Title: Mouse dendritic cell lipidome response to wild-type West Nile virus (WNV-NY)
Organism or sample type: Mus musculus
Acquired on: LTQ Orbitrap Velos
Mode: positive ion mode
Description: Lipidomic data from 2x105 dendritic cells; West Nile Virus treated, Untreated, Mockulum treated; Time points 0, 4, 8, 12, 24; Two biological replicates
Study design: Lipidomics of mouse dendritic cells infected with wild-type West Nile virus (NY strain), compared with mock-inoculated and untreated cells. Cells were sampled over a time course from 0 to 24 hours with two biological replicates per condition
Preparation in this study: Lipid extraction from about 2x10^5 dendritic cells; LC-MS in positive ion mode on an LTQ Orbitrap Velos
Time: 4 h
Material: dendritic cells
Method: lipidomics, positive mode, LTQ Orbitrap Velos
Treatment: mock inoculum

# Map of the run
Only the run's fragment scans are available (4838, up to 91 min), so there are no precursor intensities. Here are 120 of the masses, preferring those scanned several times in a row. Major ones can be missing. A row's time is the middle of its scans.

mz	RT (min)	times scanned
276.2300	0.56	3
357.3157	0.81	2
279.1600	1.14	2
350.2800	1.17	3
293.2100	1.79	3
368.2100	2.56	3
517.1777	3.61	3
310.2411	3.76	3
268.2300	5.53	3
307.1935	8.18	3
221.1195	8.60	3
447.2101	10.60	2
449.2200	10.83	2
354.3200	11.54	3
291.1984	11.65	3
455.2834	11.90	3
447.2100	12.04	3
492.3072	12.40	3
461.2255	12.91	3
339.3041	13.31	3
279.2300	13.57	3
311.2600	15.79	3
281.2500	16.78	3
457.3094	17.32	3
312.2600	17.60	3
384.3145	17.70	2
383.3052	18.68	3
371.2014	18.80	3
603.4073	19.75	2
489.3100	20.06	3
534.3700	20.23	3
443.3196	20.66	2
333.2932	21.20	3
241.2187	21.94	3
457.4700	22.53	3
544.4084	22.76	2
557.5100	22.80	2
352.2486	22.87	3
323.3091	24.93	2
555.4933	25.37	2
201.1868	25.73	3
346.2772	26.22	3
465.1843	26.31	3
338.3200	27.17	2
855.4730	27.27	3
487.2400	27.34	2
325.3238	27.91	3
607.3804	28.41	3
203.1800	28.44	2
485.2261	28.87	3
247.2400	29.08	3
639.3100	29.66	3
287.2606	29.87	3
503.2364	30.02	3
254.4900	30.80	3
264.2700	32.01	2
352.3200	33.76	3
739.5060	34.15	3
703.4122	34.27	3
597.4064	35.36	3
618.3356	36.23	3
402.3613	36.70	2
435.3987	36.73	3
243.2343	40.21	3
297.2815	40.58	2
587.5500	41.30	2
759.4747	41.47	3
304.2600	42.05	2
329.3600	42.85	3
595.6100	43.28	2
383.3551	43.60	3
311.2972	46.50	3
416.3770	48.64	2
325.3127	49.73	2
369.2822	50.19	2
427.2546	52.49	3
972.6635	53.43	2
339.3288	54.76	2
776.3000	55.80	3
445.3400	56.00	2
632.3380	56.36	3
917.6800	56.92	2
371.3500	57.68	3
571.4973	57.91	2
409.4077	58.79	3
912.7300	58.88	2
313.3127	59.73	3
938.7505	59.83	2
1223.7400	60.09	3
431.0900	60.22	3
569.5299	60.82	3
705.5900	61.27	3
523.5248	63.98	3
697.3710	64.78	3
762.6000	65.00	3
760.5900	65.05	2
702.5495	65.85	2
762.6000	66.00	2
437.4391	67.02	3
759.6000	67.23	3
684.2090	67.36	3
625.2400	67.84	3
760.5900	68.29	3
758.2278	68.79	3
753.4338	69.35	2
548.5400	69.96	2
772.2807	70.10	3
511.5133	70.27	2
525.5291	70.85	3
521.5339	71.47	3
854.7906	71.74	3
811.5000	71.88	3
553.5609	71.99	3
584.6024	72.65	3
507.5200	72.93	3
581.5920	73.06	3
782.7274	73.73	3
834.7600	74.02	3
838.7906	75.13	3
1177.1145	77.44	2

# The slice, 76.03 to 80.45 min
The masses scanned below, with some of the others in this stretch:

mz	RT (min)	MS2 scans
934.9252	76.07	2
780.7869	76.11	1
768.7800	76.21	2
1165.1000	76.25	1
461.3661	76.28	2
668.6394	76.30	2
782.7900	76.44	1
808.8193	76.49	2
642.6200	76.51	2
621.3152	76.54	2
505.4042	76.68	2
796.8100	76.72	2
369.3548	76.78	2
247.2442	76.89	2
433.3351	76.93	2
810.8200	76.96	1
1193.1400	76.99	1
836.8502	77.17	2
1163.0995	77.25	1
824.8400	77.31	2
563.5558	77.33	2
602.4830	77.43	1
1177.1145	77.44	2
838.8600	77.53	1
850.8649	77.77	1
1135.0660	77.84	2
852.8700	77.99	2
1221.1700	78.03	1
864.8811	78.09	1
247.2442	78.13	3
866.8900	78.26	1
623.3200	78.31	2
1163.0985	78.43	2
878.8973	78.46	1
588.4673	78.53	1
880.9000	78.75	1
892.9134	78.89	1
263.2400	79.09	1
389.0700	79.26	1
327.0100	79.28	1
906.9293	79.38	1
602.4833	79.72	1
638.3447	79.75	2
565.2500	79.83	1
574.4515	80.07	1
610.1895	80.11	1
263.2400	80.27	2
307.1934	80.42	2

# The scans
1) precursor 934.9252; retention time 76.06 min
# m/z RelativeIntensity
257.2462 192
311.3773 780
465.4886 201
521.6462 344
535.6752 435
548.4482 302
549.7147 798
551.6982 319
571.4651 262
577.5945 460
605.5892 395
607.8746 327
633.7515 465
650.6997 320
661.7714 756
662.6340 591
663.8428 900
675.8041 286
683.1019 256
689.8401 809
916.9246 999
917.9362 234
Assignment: Best ion formula, uncertain: C60H120NO5+. This scan alone may not settle the call.

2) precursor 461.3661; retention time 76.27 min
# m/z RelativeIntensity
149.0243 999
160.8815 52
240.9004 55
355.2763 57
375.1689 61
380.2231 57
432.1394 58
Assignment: Best ion formula, uncertain: C29H49O4+. (p = 0.65). Likely class: Benzene and substituted derivatives.
Possible structures for C29H48O4 [M+H]+ (probability): 1-O-decyl 2-O-undecyl benzene-1,2-dicarboxylate, CCCCCCCCCCCOC(=O)c1ccccc1C(=O)OCCCCCCCCCC: 0.26; 1-O-decyl 2-O-(9-methyldecyl) benzene-1,2-dicarboxylate, CCCCCCCCCCOC(=O)c1ccccc1C(=O)OCCCCCCCCC(C)C: 0.07; 2-O-(8-methylnonyl) 1-O-undecyl benzene-1,2-dicarboxylate, CCCCCCCCCCCOC(=O)c1ccccc1C(=O)OCCCCCCCC(C)C: 0.05; none of these: 0.62
Peak assignments: 149.0243 C8H5O3+

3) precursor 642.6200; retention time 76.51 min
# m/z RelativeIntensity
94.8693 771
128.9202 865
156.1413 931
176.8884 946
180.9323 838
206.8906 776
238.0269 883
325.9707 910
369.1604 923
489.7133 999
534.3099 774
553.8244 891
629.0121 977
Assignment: Reads as inorganic or metal-containing ion. (p = 0.65)

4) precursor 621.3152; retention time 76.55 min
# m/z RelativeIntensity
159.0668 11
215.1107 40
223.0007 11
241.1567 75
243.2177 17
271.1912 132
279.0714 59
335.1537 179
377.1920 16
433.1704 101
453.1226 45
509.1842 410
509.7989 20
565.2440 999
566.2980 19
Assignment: Ion formula C33H51O7P2+; adduct and structure open. This scan alone may not settle the call.

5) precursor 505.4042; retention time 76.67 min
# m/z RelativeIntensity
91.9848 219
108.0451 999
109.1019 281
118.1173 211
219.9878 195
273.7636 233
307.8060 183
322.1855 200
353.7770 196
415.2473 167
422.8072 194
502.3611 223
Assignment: Best ion formula, uncertain: C30H53N2O4+.

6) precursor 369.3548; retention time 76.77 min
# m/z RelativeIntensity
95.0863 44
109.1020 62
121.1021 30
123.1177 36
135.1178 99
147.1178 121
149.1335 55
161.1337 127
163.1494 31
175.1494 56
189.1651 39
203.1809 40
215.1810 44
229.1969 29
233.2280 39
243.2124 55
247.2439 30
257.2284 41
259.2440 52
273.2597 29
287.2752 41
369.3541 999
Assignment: Ion formula C27H45+; adduct and structure open. (p = 1.00). Likely class: Steroids and steroid derivatives.
Peak assignments: 369.3541 C27H45+ (precursor); 287.2752 C21H35+ (loss of C6H10); 273.2597 C20H33+ (loss of C7H12); 259.2440 C19H31+ (loss of C8H14); 257.2284 C19H29+ (loss of C8H16); 247.2439 C18H31+ (loss of C9H14); 243.2124 C18H27+ (loss of C9H18); 233.2280 C17H29+ (loss of C10H16); 229.1969 C17H25+ (loss of C10H20); 215.1810 C16H23+ (loss of C11H22); 203.1809 C15H23+ (loss of C12H22); 189.1651 C14H21+ (loss of C13H24); 175.1494 C13H19+ (loss of C14H26); 163.1494 C12H19+; 161.1337 C12H17+; 149.1335 C11H17+; 147.1178 C11H15+; 135.1178 C10H15+; 123.1177 C9H15+; 121.1021 C9H13+; 109.1020 C8H13+; 95.0863 C7H11+

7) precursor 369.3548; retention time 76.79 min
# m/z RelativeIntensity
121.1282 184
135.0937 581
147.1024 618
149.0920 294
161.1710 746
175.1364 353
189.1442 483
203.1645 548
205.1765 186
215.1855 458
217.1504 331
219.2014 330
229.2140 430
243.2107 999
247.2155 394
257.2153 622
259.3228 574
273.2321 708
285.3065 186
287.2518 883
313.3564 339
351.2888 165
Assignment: Ion formula C27H45+; adduct and structure open. This scan alone may not settle the call. Much of the strong signal is not assigned to this ion.

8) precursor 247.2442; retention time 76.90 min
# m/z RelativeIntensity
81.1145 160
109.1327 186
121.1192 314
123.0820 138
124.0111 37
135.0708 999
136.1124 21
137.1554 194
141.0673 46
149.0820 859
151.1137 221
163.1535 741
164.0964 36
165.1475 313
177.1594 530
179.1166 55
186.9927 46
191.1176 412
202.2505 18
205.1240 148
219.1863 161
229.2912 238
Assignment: Ion formula C18H31+; adduct and structure open. This scan alone may not settle the call. Much of the strong signal is not assigned to this ion.

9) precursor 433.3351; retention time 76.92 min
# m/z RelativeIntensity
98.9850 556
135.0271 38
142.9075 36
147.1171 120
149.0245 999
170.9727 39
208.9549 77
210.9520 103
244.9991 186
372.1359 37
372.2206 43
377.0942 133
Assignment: Best ion formula, uncertain: C27H45O4+. This scan alone may not settle the call. (p = 0.85).
Peak assignments: 149.0245 C8H5O3+; 147.1171 C11H15+

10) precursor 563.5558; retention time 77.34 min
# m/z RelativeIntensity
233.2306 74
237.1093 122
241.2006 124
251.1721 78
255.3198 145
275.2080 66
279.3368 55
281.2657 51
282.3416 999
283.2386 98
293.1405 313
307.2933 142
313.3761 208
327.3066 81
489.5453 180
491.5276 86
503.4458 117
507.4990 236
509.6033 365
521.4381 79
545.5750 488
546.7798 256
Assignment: Best ion formula, uncertain: C36H71N2O2+. This scan alone may not settle the call. Much of the strong signal is not assigned to this ion.

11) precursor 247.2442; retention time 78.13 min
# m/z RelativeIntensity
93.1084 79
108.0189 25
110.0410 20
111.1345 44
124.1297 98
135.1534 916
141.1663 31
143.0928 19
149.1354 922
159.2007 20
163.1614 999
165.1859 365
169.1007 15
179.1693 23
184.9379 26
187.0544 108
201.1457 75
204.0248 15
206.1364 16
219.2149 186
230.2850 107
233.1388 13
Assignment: Ion formula C18H31+; adduct and structure open. This scan alone may not settle the call. Much of the strong signal is not assigned to this ion.

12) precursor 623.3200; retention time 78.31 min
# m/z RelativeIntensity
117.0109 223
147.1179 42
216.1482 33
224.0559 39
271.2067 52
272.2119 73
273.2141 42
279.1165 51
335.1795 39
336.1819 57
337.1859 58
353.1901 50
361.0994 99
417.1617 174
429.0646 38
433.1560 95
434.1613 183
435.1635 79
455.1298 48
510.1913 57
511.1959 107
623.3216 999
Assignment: Small ions: 147.1179 C11H15+. Formula: undetermined. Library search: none.

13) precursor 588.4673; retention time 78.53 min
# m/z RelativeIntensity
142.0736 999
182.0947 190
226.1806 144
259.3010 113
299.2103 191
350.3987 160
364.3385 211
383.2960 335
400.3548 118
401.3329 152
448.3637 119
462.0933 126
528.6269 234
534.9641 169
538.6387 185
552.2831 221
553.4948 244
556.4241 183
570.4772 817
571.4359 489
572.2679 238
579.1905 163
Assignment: Best ion formula, uncertain: C36H62NO5+.

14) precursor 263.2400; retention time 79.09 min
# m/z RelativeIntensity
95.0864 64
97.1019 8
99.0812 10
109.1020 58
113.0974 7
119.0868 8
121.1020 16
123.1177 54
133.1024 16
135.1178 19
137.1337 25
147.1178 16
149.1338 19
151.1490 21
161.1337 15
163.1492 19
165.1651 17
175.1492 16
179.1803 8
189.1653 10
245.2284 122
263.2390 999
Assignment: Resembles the [M+H-H2O]+ spectrum of FA 14:1 (m/z 209.1900); the precursor differs by +C4H6. Ion formula C18H31O+. The link is tentative.
Peak assignments: 263.2390 C18H31O+ (precursor); 245.2284 C18H29+ (loss of H2O); 189.1653 C14H21+ (loss of C4H10O); 179.1803 C13H23+ (loss of C5H8O); 175.1492 C13H19+ (loss of C5H12O); 165.1651 C12H21+ (loss of C6H10O); 163.1492 C12H19+ (loss of C6H12O); 161.1337 C12H17+ (loss of C6H14O); 151.1490 C11H19+ (loss of C7H12O); 149.1338 C11H17+ (loss of C7H14O); 147.1178 C11H15+ (loss of C7H16O); 137.1337 C10H17+ (loss of C8H14O); 135.1178 C10H15+ (loss of C8H16O); 133.1024 C10H13+ (loss of C8H18O); 123.1177 C9H15+ (loss of C9H16O); 121.1020 C9H13+ (loss of C9H18O); 113.0974 C7H13O+ (loss of C11H18); 109.1020 C8H13+ (loss of C10H18O); 99.0812 C6H11O+ (loss of C12H20); 97.1019 C7H13+ (loss of C11H18O); 95.0864 C7H11+ (loss of C11H20O)

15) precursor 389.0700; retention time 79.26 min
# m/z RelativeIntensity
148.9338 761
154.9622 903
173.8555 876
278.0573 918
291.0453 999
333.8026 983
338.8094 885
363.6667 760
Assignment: Reads as inorganic or metal-containing ion. (p = 0.65)

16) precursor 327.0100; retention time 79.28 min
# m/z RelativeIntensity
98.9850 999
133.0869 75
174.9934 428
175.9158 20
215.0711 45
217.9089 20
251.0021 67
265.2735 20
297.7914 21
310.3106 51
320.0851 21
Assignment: Best ion formula, uncertain: C9H19Cl3O4P+. (p = 0.88) Likely class: Organic phosphoric acids and derivatives.

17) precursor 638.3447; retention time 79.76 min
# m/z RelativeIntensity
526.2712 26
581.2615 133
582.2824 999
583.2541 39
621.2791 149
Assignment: Neutral losses: C4H8 to 582.2824. Candidate ion formulas, none certain: C29H52NO14+ 0.21. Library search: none.

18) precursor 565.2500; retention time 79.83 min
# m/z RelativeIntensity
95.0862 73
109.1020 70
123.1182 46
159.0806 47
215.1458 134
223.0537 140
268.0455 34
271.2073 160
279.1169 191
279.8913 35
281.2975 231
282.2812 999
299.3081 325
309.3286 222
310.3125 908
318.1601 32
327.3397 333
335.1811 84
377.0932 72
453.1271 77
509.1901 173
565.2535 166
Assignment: Small ions: 109.1020 C8H13+, 95.0862 C7H11+. Formula: undetermined. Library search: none.

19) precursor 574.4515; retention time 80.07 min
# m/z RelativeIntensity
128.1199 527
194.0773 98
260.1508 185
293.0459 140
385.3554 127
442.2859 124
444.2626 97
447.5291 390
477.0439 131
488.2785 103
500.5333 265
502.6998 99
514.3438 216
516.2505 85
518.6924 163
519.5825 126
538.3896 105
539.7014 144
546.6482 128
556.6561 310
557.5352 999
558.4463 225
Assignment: Best ion formula, uncertain: C35H60NO5+. Much of the strong signal is not assigned to this ion.

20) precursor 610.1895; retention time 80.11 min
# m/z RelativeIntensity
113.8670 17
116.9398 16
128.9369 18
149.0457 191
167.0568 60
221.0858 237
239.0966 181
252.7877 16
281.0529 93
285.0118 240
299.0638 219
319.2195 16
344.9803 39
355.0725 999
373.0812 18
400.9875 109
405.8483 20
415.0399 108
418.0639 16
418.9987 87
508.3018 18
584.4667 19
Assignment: Reads as siloxane background ion. (p = 0.95)

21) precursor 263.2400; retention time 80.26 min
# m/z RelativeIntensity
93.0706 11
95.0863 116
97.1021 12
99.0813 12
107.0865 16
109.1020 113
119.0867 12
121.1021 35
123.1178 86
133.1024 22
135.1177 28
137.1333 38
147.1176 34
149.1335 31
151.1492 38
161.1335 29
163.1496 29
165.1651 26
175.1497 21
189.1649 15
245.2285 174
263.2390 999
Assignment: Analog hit: FA 14:1 | [M+H-H2O]+ | delta +54.0470 | +C4H6. Ion formula C18H31O+. The formula is firmer than the structure.
Peak assignments: 263.2390 C18H31O+ (precursor); 245.2285 C18H29+ (loss of H2O); 189.1649 C14H21+ (loss of C4H10O); 175.1497 C13H19+ (loss of C5H12O); 165.1651 C12H21+ (loss of C6H10O); 163.1496 C12H19+ (loss of C6H12O); 161.1335 C12H17+ (loss of C6H14O); 151.1492 C11H19+ (loss of C7H12O); 149.1335 C11H17+ (loss of C7H14O); 147.1176 C11H15+ (loss of C7H16O); 137.1333 C10H17+ (loss of C8H14O); 135.1177 C10H15+ (loss of C8H16O); 133.1024 C10H13+ (loss of C8H18O); 123.1178 C9H15+ (loss of C9H16O); 121.1021 C9H13+ (loss of C9H18O); 109.1020 C8H13+ (loss of C10H18O); 107.0865 C8H11+ (loss of C10H20O); 99.0813 C6H11O+ (loss of C12H20); 97.1021 C7H13+ (loss of C11H18O); 95.0863 C7H11+ (loss of C11H20O); 93.0706 C7H9+ (loss of C11H22O)

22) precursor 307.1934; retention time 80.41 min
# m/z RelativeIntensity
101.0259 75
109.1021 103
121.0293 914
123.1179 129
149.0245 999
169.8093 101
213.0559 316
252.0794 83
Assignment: Small ions: 123.1179 C9H15+, 109.1021 C8H13+. Formula: undetermined. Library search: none.

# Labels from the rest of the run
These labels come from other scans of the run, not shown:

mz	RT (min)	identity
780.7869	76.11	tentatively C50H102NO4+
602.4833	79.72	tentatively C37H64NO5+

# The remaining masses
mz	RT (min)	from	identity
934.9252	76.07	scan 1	tentatively C60H120NO5+
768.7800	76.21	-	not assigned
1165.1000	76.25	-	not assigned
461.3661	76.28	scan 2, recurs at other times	tentatively C29H49O4+ (perhaps background, or a peak's tail)
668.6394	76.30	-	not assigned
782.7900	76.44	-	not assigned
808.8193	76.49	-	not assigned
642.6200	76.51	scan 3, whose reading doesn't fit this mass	not assigned
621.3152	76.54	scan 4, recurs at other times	probably C33H51O7P2+ (perhaps background, or a peak's tail)
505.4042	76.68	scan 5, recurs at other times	tentatively C30H53N2O4+ (perhaps background, or a peak's tail)
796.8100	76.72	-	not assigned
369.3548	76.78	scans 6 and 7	C27H45+
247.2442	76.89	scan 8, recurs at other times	probably C18H31+ (the spectrum may be mixed) (perhaps background, or a peak's tail)
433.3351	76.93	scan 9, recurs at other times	tentatively C27H45O4+ (perhaps background, or a peak's tail)
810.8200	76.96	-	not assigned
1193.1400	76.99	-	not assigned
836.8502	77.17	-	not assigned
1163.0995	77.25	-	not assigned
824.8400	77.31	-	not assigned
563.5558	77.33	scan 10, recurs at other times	tentatively C36H71N2O2+ (the spectrum may be mixed) (perhaps background, or a peak's tail)
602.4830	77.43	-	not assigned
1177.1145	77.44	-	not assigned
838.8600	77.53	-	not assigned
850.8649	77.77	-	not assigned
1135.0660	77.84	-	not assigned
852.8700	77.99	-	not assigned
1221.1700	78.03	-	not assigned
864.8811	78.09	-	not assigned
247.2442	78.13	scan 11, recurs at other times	probably C18H31+ (the spectrum may be mixed) (perhaps background, or a peak's tail)
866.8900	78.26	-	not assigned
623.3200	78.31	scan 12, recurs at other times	not assigned (perhaps background, or a peak's tail)
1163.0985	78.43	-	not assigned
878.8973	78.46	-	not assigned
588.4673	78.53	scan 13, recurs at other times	tentatively C36H62NO5+ (perhaps background, or a peak's tail)
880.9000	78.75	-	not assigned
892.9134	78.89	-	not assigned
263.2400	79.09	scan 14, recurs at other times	C18H31O+ (perhaps background, or a peak's tail)
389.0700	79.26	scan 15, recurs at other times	probably an inorganic or metal-containing ion (perhaps background, or a peak's tail)
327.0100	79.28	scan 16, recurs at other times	tentatively C9H19Cl3O4P+ (perhaps background, or a peak's tail)
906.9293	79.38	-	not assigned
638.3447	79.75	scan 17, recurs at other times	not assigned (perhaps background, or a peak's tail)
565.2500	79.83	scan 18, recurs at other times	not assigned (perhaps background, or a peak's tail)
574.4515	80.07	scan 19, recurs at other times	tentatively C35H60NO5+ (the spectrum may be mixed) (perhaps background, or a peak's tail)
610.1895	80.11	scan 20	probably a siloxane background ion
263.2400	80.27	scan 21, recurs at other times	C18H31O+ (perhaps background, or a peak's tail)
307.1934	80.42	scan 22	not assigned